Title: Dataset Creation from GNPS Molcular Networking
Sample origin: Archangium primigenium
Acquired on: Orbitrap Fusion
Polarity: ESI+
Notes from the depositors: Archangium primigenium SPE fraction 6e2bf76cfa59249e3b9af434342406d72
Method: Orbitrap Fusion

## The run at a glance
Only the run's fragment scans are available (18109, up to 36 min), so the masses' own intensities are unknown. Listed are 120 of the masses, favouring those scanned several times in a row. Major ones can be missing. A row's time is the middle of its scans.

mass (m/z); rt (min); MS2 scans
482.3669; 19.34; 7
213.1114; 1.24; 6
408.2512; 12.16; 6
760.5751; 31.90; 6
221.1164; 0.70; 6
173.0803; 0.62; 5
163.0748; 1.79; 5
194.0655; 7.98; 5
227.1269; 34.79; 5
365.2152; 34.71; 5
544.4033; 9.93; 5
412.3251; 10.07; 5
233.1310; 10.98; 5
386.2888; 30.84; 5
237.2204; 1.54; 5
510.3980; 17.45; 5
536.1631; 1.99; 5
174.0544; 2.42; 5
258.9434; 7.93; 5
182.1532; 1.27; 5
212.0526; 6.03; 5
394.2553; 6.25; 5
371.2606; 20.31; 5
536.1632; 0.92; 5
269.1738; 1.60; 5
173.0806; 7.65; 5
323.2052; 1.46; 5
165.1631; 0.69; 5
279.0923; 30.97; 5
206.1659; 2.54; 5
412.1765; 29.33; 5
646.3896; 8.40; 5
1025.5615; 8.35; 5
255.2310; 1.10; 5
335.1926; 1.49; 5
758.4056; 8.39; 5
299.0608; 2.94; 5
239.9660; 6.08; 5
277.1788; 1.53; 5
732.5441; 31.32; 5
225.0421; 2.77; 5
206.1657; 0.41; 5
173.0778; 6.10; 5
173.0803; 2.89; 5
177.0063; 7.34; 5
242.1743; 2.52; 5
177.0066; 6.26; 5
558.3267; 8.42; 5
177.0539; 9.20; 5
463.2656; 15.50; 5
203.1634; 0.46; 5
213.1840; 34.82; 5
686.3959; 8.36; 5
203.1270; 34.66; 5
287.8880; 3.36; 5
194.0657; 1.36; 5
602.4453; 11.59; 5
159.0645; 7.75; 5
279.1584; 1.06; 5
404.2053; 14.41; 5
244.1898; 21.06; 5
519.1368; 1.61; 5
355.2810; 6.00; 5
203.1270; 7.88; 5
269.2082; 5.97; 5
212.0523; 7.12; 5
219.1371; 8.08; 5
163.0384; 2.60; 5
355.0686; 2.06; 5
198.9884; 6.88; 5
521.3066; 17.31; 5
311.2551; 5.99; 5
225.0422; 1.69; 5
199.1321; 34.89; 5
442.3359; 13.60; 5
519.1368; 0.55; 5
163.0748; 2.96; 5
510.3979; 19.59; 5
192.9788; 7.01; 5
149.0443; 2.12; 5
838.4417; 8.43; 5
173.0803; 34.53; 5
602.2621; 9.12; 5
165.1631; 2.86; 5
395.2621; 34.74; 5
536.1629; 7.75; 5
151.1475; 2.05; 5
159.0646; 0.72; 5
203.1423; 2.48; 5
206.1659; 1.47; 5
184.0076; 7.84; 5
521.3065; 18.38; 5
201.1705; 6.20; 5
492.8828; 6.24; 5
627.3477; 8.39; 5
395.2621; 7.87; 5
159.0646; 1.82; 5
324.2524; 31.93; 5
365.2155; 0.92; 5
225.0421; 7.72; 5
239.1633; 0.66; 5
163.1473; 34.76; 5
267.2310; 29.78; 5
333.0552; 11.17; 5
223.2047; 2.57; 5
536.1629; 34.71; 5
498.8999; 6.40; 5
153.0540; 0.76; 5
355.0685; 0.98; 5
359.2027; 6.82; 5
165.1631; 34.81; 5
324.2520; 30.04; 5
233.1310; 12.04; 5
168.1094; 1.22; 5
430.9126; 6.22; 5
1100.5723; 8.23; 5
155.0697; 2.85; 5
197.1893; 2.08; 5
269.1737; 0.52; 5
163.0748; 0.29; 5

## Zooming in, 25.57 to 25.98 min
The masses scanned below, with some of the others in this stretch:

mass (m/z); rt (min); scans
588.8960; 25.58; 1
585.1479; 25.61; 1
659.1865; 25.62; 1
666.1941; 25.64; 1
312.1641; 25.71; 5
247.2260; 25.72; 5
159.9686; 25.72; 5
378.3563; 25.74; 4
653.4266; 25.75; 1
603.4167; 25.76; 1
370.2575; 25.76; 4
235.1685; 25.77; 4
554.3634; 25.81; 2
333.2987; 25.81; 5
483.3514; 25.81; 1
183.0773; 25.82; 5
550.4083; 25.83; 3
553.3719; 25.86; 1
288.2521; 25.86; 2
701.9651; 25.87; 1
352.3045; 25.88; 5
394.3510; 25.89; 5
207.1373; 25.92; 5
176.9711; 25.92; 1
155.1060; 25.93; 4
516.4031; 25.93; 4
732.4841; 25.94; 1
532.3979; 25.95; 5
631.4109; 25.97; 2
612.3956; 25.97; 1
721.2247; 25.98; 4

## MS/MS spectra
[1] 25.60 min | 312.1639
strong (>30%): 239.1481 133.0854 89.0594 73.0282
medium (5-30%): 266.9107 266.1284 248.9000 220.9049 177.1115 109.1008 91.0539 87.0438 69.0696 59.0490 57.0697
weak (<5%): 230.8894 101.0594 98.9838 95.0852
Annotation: C12H26NO8+; most likely C12H22O8 as [M+NH4]+. No structure assigned.
Possible structures for C12H22O8 [M+NH4]+ (probability):
- O=COCCOCCOCCOCCOCCOC=O (in silico) (14%)
- O=C(O)CCOCCOCCOCCOCCC(=O)O (7%)
- something else (79%)
Fragment ions:
- 57.0697 C4H9+
- 59.0490 C3H7O+
- 69.0696 C5H9+
- 73.0282 C3H5O2+
- 87.0438 C4H7O2+
- 89.0594 C4H9O2+
- 91.0539 C7H7+
- 95.0852 C7H11+
- 101.0594 C5H9O2+
- 109.1008 C8H13+
- 177.1115 C8H17O4+
- 239.1481 C10H23O6+ loss of C2H3NO2

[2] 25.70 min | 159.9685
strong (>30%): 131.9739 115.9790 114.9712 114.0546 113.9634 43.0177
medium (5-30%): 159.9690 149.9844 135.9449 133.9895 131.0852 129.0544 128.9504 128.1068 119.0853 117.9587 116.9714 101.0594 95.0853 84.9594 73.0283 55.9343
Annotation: Probably not a sample metabolite as such: iron adduct ion, FeC3H6NO3+.

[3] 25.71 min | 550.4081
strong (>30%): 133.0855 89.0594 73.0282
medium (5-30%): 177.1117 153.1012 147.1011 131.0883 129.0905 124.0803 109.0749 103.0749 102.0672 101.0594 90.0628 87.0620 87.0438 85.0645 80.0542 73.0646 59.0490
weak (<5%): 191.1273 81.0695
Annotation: Low-mass fragments fit 147.1011 C7H15O3+, 129.0905 C7H13O2+, 103.0749 C5H11O2+, 101.0594 C5H9O2+, 89.0594 C4H9O2+, 87.0438 C4H7O2+, 85.0645 C5H9O+, 73.0646 C4H9O+, 73.0282 C3H5O2+, 59.0490 C3H7O+. Often a marker: 89.0594 (polyethylene glycol unit); isomers are possible.

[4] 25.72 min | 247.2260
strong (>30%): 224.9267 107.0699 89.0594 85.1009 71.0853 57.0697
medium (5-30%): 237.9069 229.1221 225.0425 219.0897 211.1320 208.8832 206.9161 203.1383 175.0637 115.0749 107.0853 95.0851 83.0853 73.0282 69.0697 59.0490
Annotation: C14H31O3+; most likely C14H30O3 as [M+H]+. No structure assigned.
Possible structures for C14H30O3 [M+H]+ (probability):
- 2-(2-decoxyethoxy)ethanol, CCCCCCCCCCOCCOCCO (13%)
- something else (87%)
Fragment ions:
- 57.0697 C4H9+
- 59.0490 C3H7O+
- 69.0697 C5H9+
- 71.0853 C5H11+
- 73.0282 C3H5O2+
- 83.0853 C6H11+
- 85.1009 C6H13+
- 95.0851 C7H11+
- 107.0699 C4H11O3+
- 107.0853 C8H11+
- 115.0749 C6H11O2+

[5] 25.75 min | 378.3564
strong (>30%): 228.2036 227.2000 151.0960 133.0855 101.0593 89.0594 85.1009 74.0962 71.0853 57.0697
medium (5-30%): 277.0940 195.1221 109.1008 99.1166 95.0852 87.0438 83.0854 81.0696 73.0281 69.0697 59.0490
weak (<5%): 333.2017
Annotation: Ion formula probably C21H48NO4+.
Fragment ions:
- 57.0697 C4H9+
- 59.0490 C3H7O+
- 69.0697 C5H9+
- 71.0853 C5H11+
- 73.0281 C3H5O2+
- 81.0696 C6H9+
- 83.0854 C6H11+
- 85.1009 C6H13+
- 87.0438 C4H7O2+
- 95.0852 C7H11+
- 99.1166 C7H15+
- 101.0593 C5H9O2+
- 109.1008 C8H13+
- 151.0960 C6H15O4+

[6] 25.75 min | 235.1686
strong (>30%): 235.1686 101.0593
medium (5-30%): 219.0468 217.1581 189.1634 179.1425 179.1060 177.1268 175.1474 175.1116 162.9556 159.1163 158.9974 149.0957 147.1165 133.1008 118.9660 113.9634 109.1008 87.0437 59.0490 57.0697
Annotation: The ion is C15H23O2+.
Fragment ions:
- 57.0697 C4H9+
- 59.0490 C3H7O+
- 87.0437 C4H7O2+
- 101.0593 C5H9O2+
- 109.1008 C8H13+
- 147.1165 C11H15+ loss of C4H8O2
- 149.0957 C10H13O+ loss of C5H10O
- 159.1163 C12H15+ loss of C3H8O2
- 175.1116 C12H15O+ loss of C3H8O
- 175.1474 C13H19+ loss of C2H4O2
- 177.1268 C12H17O+ loss of C3H6O
- 179.1060 C11H15O2+ loss of C4H8
- 179.1425 C12H19O+ loss of C3H4O
- 189.1634 C14H21+ loss of CH2O2
- 217.1581 C15H21O+ loss of H2O
- 235.1686 C15H23O2+ precursor

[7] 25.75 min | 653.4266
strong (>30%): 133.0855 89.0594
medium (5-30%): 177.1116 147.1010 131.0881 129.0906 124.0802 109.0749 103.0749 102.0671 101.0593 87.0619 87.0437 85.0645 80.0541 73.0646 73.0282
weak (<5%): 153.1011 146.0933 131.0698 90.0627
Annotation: Low-mass fragments fit 147.1010 C7H15O3+, 129.0906 C7H13O2+, 103.0749 C5H11O2+, 101.0593 C5H9O2+, 89.0594 C4H9O2+, 87.0437 C4H7O2+, 85.0645 C5H9O+, 73.0646 C4H9O+, 73.0282 C3H5O2+. Often a marker: 89.0594 (polyethylene glycol unit); isomers are possible. Candidate ion formulas, none certain: C35H62N2O7P+ 0.41.

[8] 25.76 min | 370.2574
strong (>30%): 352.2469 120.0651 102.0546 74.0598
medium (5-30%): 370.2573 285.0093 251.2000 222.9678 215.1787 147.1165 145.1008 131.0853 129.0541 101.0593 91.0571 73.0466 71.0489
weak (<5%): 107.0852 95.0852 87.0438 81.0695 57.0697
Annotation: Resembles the [M+H]+ spectrum of FA 16:1 amide of homoserine (m/z 356.2795); the precursor differs by +O -H2. (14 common, 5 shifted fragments) Ion C20H36NO5+, neutral C20H35NO5. The link is tentative.
Fragment ions:
- 57.0697 C4H9+
- 71.0489 C4H7O+
- 74.0598 C3H8NO+
- 81.0695 C6H9+
- 95.0852 C7H11+
- 102.0546 C4H8NO2+
- 107.0852 C8H11+
- 120.0651 C4H10NO3+
- 251.2000 C16H27O2+
- 352.2469 C20H34NO4+ loss of H2O
- 370.2573 C20H36NO5+ precursor

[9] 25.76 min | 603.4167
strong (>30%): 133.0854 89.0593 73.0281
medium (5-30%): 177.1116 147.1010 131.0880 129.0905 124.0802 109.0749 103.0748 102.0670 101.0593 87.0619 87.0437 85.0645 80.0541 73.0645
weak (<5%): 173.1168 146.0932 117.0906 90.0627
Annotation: Low-mass fragments fit 147.1010 C7H15O3+, 129.0905 C7H13O2+, 103.0748 C5H11O2+, 101.0593 C5H9O2+, 89.0593 C4H9O2+, 87.0437 C4H7O2+, 85.0645 C5H9O+, 73.0645 C4H9O+, 73.0281 C3H5O2+. Often a marker: 89.0593 (polyethylene glycol unit); isomers are possible.

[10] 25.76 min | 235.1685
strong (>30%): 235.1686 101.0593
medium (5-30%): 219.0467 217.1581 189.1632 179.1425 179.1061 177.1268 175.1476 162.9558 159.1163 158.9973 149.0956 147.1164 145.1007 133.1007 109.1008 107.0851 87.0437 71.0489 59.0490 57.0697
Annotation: The ion is C15H23O2+.
Fragment ions:
- 57.0697 C4H9+
- 59.0490 C3H7O+
- 71.0489 C4H7O+
- 87.0437 C4H7O2+
- 101.0593 C5H9O2+
- 107.0851 C8H11+
- 109.1008 C8H13+
- 145.1007 C11H13+ loss of C4H10O2
- 147.1164 C11H15+ loss of C4H8O2
- 149.0956 C10H13O+ loss of C5H10O
- 159.1163 C12H15+ loss of C3H8O2
- 175.1476 C13H19+ loss of C2H4O2
- 177.1268 C12H17O+ loss of C3H6O
- 179.1061 C11H15O2+ loss of C4H8
- 179.1425 C12H19O+ loss of C3H4O
- 189.1632 C14H21+ loss of CH2O2
- 217.1581 C15H21O+ loss of H2O
- 235.1686 C15H23O2+ precursor

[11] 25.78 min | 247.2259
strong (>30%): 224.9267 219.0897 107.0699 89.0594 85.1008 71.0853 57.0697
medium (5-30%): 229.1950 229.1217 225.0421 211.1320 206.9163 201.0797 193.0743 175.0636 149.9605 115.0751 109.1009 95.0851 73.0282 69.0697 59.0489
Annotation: C14H31O3+; most likely C14H30O3 as [M+H]+. No structure assigned.
Possible structures for C14H30O3 [M+H]+ (probability):
- 2-(2-decoxyethoxy)ethanol, CCCCCCCCCCOCCOCCO (13%)
- something else (87%)
Fragment ions:
- 57.0697 C4H9+
- 59.0489 C3H7O+
- 69.0697 C5H9+
- 71.0853 C5H11+
- 73.0282 C3H5O2+
- 85.1008 C6H13+
- 95.0851 C7H11+
- 107.0699 C4H11O3+
- 109.1009 C8H13+
- 115.0751 C6H11O2+

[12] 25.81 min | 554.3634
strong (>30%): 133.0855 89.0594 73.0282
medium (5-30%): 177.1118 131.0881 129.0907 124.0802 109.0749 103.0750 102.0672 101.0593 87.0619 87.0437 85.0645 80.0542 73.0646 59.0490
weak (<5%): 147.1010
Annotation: Low-mass fragments fit 129.0907 C7H13O2+, 103.0750 C5H11O2+, 101.0593 C5H9O2+, 89.0594 C4H9O2+, 87.0437 C4H7O2+, 85.0645 C5H9O+, 73.0646 C4H9O+, 73.0282 C3H5O2+, 59.0490 C3H7O+. Often a marker: 89.0594 (polyethylene glycol unit); isomers are possible. Candidate ion formulas, none certain: C28H53NNaO8+ 0.10.

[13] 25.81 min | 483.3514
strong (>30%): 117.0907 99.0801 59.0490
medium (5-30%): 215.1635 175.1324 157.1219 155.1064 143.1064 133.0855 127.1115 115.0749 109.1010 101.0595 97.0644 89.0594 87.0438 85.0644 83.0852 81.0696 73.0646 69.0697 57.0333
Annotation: [M+H]+ of C24H50O9; probably PPG (8), CC(O)COC(C)COC(C)COC(C)COC(C)COC(C)COC(C)COC(C)CO or a near isomer. Likely class: Organooxygen compounds.
Fragment ions:
- 57.0333 C3H5O+
- 59.0490 C3H7O+
- 69.0697 C5H9+
- 73.0646 C4H9O+
- 81.0696 C6H9+
- 83.0852 C6H11+
- 85.0644 C5H9O+
- 87.0438 C4H7O2+
- 89.0594 C4H9O2+
- 97.0644 C6H9O+
- 99.0801 C6H11O+
- 101.0595 C5H9O2+
- 109.1010 C8H13+
- 115.0749 C6H11O2+
- 117.0907 C6H13O2+
- 127.1115 C8H15O+
- 143.1064 C8H15O2+
- 155.1064 C9H15O2+
- 157.1219 C9H17O2+
- 175.1324 C9H19O3+
- 215.1635 C12H23O3+

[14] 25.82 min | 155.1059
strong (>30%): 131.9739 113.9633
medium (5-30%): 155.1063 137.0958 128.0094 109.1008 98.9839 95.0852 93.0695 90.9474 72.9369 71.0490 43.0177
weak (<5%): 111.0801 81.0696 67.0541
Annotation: C9H15O2+; most likely C9H14O2 as [M+H]+. No structure assigned. Some main peaks are unassigned, so the spectrum may be mixed.

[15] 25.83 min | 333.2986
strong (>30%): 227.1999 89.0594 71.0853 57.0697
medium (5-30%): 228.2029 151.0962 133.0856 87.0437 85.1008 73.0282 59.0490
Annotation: The ion is C19H41O4+. Likely class: Organooxygen compounds.
Fragment ions:
- 57.0697 C4H9+
- 59.0490 C3H7O+
- 71.0853 C5H11+
- 73.0282 C3H5O2+
- 85.1008 C6H13+
- 87.0437 C4H7O2+
- 151.0962 C6H15O4+

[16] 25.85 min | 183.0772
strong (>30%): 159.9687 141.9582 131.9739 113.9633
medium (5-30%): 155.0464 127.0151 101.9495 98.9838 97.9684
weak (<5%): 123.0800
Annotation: Ion formula probably C6H16O4P+. Some main peaks are unassigned, so the spectrum may be mixed.

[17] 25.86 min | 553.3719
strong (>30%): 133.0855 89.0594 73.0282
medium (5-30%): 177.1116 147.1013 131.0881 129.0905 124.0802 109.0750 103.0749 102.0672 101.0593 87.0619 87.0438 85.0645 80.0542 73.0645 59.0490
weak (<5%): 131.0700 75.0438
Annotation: Candidate ion formulas, none certain: C31H53O8+ 0.57. If C31H53O8+: assigned ions: 147.1013 C7H15O3+, 131.0700 C6H11O3+, 129.0905 C7H13O2+, 103.0749 C5H11O2+, 101.0593 C5H9O2+, 87.0438 C4H7O2+, 85.0645 C5H9O+, 75.0438 C3H7O2+, 73.0645 C4H9O+, 73.0282 C3H5O2+, 59.0490 C3H7O+.

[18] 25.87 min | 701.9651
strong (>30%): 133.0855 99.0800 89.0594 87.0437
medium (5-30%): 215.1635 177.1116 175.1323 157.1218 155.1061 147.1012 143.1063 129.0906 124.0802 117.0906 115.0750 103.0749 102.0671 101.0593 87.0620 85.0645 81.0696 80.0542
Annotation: Low-mass fragments fit 157.1218 C9H17O2+, 155.1061 C9H15O2+, 147.1012 C7H15O3+, 143.1063 C8H15O2+, 129.0906 C7H13O2+, 117.0906 C6H13O2+, 115.0750 C6H11O2+, 103.0749 C5H11O2+, 101.0593 C5H9O2+, 99.0800 C6H11O+, 89.0594 C4H9O2+, 87.0437 C4H7O2+, 85.0645 C5H9O+, 81.0696 C6H9+. Often a marker: 89.0594 (polyethylene glycol unit); isomers are possible.

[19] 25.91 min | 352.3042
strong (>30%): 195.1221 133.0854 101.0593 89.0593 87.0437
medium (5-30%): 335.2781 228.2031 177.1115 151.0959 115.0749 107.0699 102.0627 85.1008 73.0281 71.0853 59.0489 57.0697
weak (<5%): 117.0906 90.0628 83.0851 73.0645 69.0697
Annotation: Tentatively 2-[2-[2-(2-decoxyethoxy)ethoxy]ethoxy]ethanol, CCCCCCCCCCOCCOCCOCCOCCO or a related isomer (C18H38O5, [M+NH4]+). Likely class: Organooxygen compounds.
Fragment ions:
- 57.0697 C4H9+
- 59.0489 C3H7O+
- 69.0697 C5H9+
- 71.0853 C5H11+
- 73.0281 C3H5O2+
- 73.0645 C4H9O+
- 83.0851 C6H11+
- 85.1008 C6H13+
- 87.0437 C4H7O2+
- 101.0593 C5H9O2+
- 107.0699 C4H11O3+
- 115.0749 C6H11O2+
- 117.0906 C6H13O2+
- 151.0959 C6H15O4+
- 195.1221 C8H19O5+
- 335.2781 C18H39O5+ loss of NH3

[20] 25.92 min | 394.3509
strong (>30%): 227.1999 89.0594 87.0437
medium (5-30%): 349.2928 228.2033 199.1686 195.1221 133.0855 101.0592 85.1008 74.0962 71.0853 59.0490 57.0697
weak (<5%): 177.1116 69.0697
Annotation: Ion formula probably C21H48NO5+.
Fragment ions:
- 57.0697 C4H9+
- 59.0490 C3H7O+
- 69.0697 C5H9+
- 71.0853 C5H11+
- 85.1008 C6H13+
- 87.0437 C4H7O2+
- 101.0592 C5H9O2+
- 195.1221 C8H19O5+
- 199.1686 C12H23O2+
- 349.2928 C19H41O5+ loss of C2H7N

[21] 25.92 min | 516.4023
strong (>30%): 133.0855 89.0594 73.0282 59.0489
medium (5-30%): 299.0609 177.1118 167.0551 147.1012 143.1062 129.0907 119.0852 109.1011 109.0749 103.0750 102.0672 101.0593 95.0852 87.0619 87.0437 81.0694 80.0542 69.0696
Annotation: Ion formula probably C32H54NO4+.
Fragment ions:
- 59.0489 C3H7O+
- 69.0696 C5H9+
- 73.0282 C3H5O2+
- 81.0694 C6H9+
- 87.0437 C4H7O2+
- 95.0852 C7H11+
- 101.0593 C5H9O2+
- 103.0750 C5H11O2+
- 109.1011 C8H13+
- 119.0852 C9H11+
- 129.0907 C7H13O2+
- 143.1062 C8H15O2+
- 147.1012 C7H15O3+

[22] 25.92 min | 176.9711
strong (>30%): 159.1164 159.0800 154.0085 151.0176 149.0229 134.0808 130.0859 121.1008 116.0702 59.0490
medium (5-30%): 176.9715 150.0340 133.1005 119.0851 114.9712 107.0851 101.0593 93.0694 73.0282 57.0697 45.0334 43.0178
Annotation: Unknown.

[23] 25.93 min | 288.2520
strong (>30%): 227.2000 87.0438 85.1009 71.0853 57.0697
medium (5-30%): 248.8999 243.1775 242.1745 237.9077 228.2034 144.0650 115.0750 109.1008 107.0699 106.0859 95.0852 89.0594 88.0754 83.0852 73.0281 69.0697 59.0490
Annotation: C16H34NO3+; most likely C16H33NO3 as [M+H]+. No structure assigned.
Fragment ions:
- 57.0697 C4H9+
- 59.0490 C3H7O+
- 69.0697 C5H9+
- 71.0853 C5H11+
- 73.0281 C3H5O2+
- 83.0852 C6H11+
- 85.1009 C6H13+
- 87.0438 C4H7O2+
- 88.0754 C4H10NO+
- 95.0852 C7H11+
- 106.0859 C4H12NO2+
- 107.0699 C4H11O3+
- 109.1008 C8H13+
- 115.0750 C6H11O2+
- 227.2000 C14H27O2+ loss of C2H7NO

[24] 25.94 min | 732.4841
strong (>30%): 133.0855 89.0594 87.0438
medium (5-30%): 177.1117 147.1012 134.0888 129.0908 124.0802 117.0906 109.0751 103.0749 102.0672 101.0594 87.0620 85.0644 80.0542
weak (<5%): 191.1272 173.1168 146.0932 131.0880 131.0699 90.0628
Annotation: Low-mass fragments fit 147.1012 C7H15O3+, 129.0908 C7H13O2+, 117.0906 C6H13O2+, 103.0749 C5H11O2+, 101.0594 C5H9O2+, 89.0594 C4H9O2+, 87.0438 C4H7O2+, 85.0644 C5H9O+. Often a marker: 89.0594 (polyethylene glycol unit); isomers are possible. Candidate ion formulas, none certain: C36H71NNaO12+ 0.11.

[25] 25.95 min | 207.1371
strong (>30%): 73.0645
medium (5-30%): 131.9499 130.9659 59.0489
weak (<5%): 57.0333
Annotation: Ion formula probably C13H19O2+.
Fragment ions:
- 57.0333 C3H5O+
- 59.0489 C3H7O+
- 73.0645 C4H9O+

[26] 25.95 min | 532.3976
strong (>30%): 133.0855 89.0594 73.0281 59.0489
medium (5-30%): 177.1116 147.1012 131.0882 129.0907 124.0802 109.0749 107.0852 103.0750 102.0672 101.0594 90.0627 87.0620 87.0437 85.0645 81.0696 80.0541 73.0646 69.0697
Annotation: Low-mass fragments fit 147.1012 C7H15O3+, 129.0907 C7H13O2+, 107.0852 C8H11+, 103.0750 C5H11O2+, 101.0594 C5H9O2+, 89.0594 C4H9O2+, 87.0437 C4H7O2+, 85.0645 C5H9O+, 81.0696 C6H9+, 73.0646 C4H9O+, 73.0281 C3H5O2+, 69.0697 C5H9+, 59.0489 C3H7O+. Often a marker: 89.0594 (polyethylene glycol unit); isomers are possible.

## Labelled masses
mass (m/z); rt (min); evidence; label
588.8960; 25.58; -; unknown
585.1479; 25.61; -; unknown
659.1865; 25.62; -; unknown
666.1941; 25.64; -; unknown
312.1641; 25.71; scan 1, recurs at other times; probably C12H22O8 [M+NH4]+ (perhaps background, or a peak's tail)
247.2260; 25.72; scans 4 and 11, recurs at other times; probably C14H30O3 [M+H]+ (perhaps background, or a peak's tail)
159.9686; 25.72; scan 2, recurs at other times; probably an iron adduct ion (perhaps background, or a peak's tail)
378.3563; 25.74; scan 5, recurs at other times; tentatively C21H48NO4+ (perhaps background, or a peak's tail)
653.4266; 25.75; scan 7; unknown
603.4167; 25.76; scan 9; unknown
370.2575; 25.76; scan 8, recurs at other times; probably C20H35NO5 [M+H]+ (perhaps background, or a peak's tail)
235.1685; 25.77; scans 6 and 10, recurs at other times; C15H23O2+ (perhaps background, or a peak's tail)
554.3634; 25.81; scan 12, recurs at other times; unknown (perhaps background, or a peak's tail)
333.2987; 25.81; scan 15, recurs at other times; C19H41O4+ (perhaps background, or a peak's tail)
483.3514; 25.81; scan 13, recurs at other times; likely PPG (8) or an isomer, C24H50O9 [M+H]+, usually a lab contaminant (perhaps background, or a peak's tail)
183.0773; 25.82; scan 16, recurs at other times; tentatively C6H16O4P+ (the spectrum may be mixed) (perhaps background, or a peak's tail)
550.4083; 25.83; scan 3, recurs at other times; unknown (perhaps background, or a peak's tail)
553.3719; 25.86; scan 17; unknown
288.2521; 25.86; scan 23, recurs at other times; probably C16H33NO3 [M+H]+ (perhaps background, or a peak's tail)
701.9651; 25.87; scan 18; unknown
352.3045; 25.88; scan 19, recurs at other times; tentatively 2-[2-[2-(2-decoxyethoxy)ethoxy]ethoxy]ethanol or an isomer, C18H38O5 [M+NH4]+, usually a lab contaminant (perhaps background, or a peak's tail)
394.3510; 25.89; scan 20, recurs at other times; tentatively C21H48NO5+ (perhaps background, or a peak's tail)
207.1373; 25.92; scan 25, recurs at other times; tentatively C13H19O2+ (perhaps background, or a peak's tail)
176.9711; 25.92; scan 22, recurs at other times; unknown (perhaps background, or a peak's tail)
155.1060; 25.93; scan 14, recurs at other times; probably C9H14O2 [M+H]+ (the spectrum may be mixed) (perhaps background, or a peak's tail)
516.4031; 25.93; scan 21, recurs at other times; tentatively C32H54NO4+ (perhaps background, or a peak's tail)
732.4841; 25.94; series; likely an ethoxylated polymer, one of a series with steps of C2H4O
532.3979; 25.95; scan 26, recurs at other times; unknown (perhaps background, or a peak's tail)
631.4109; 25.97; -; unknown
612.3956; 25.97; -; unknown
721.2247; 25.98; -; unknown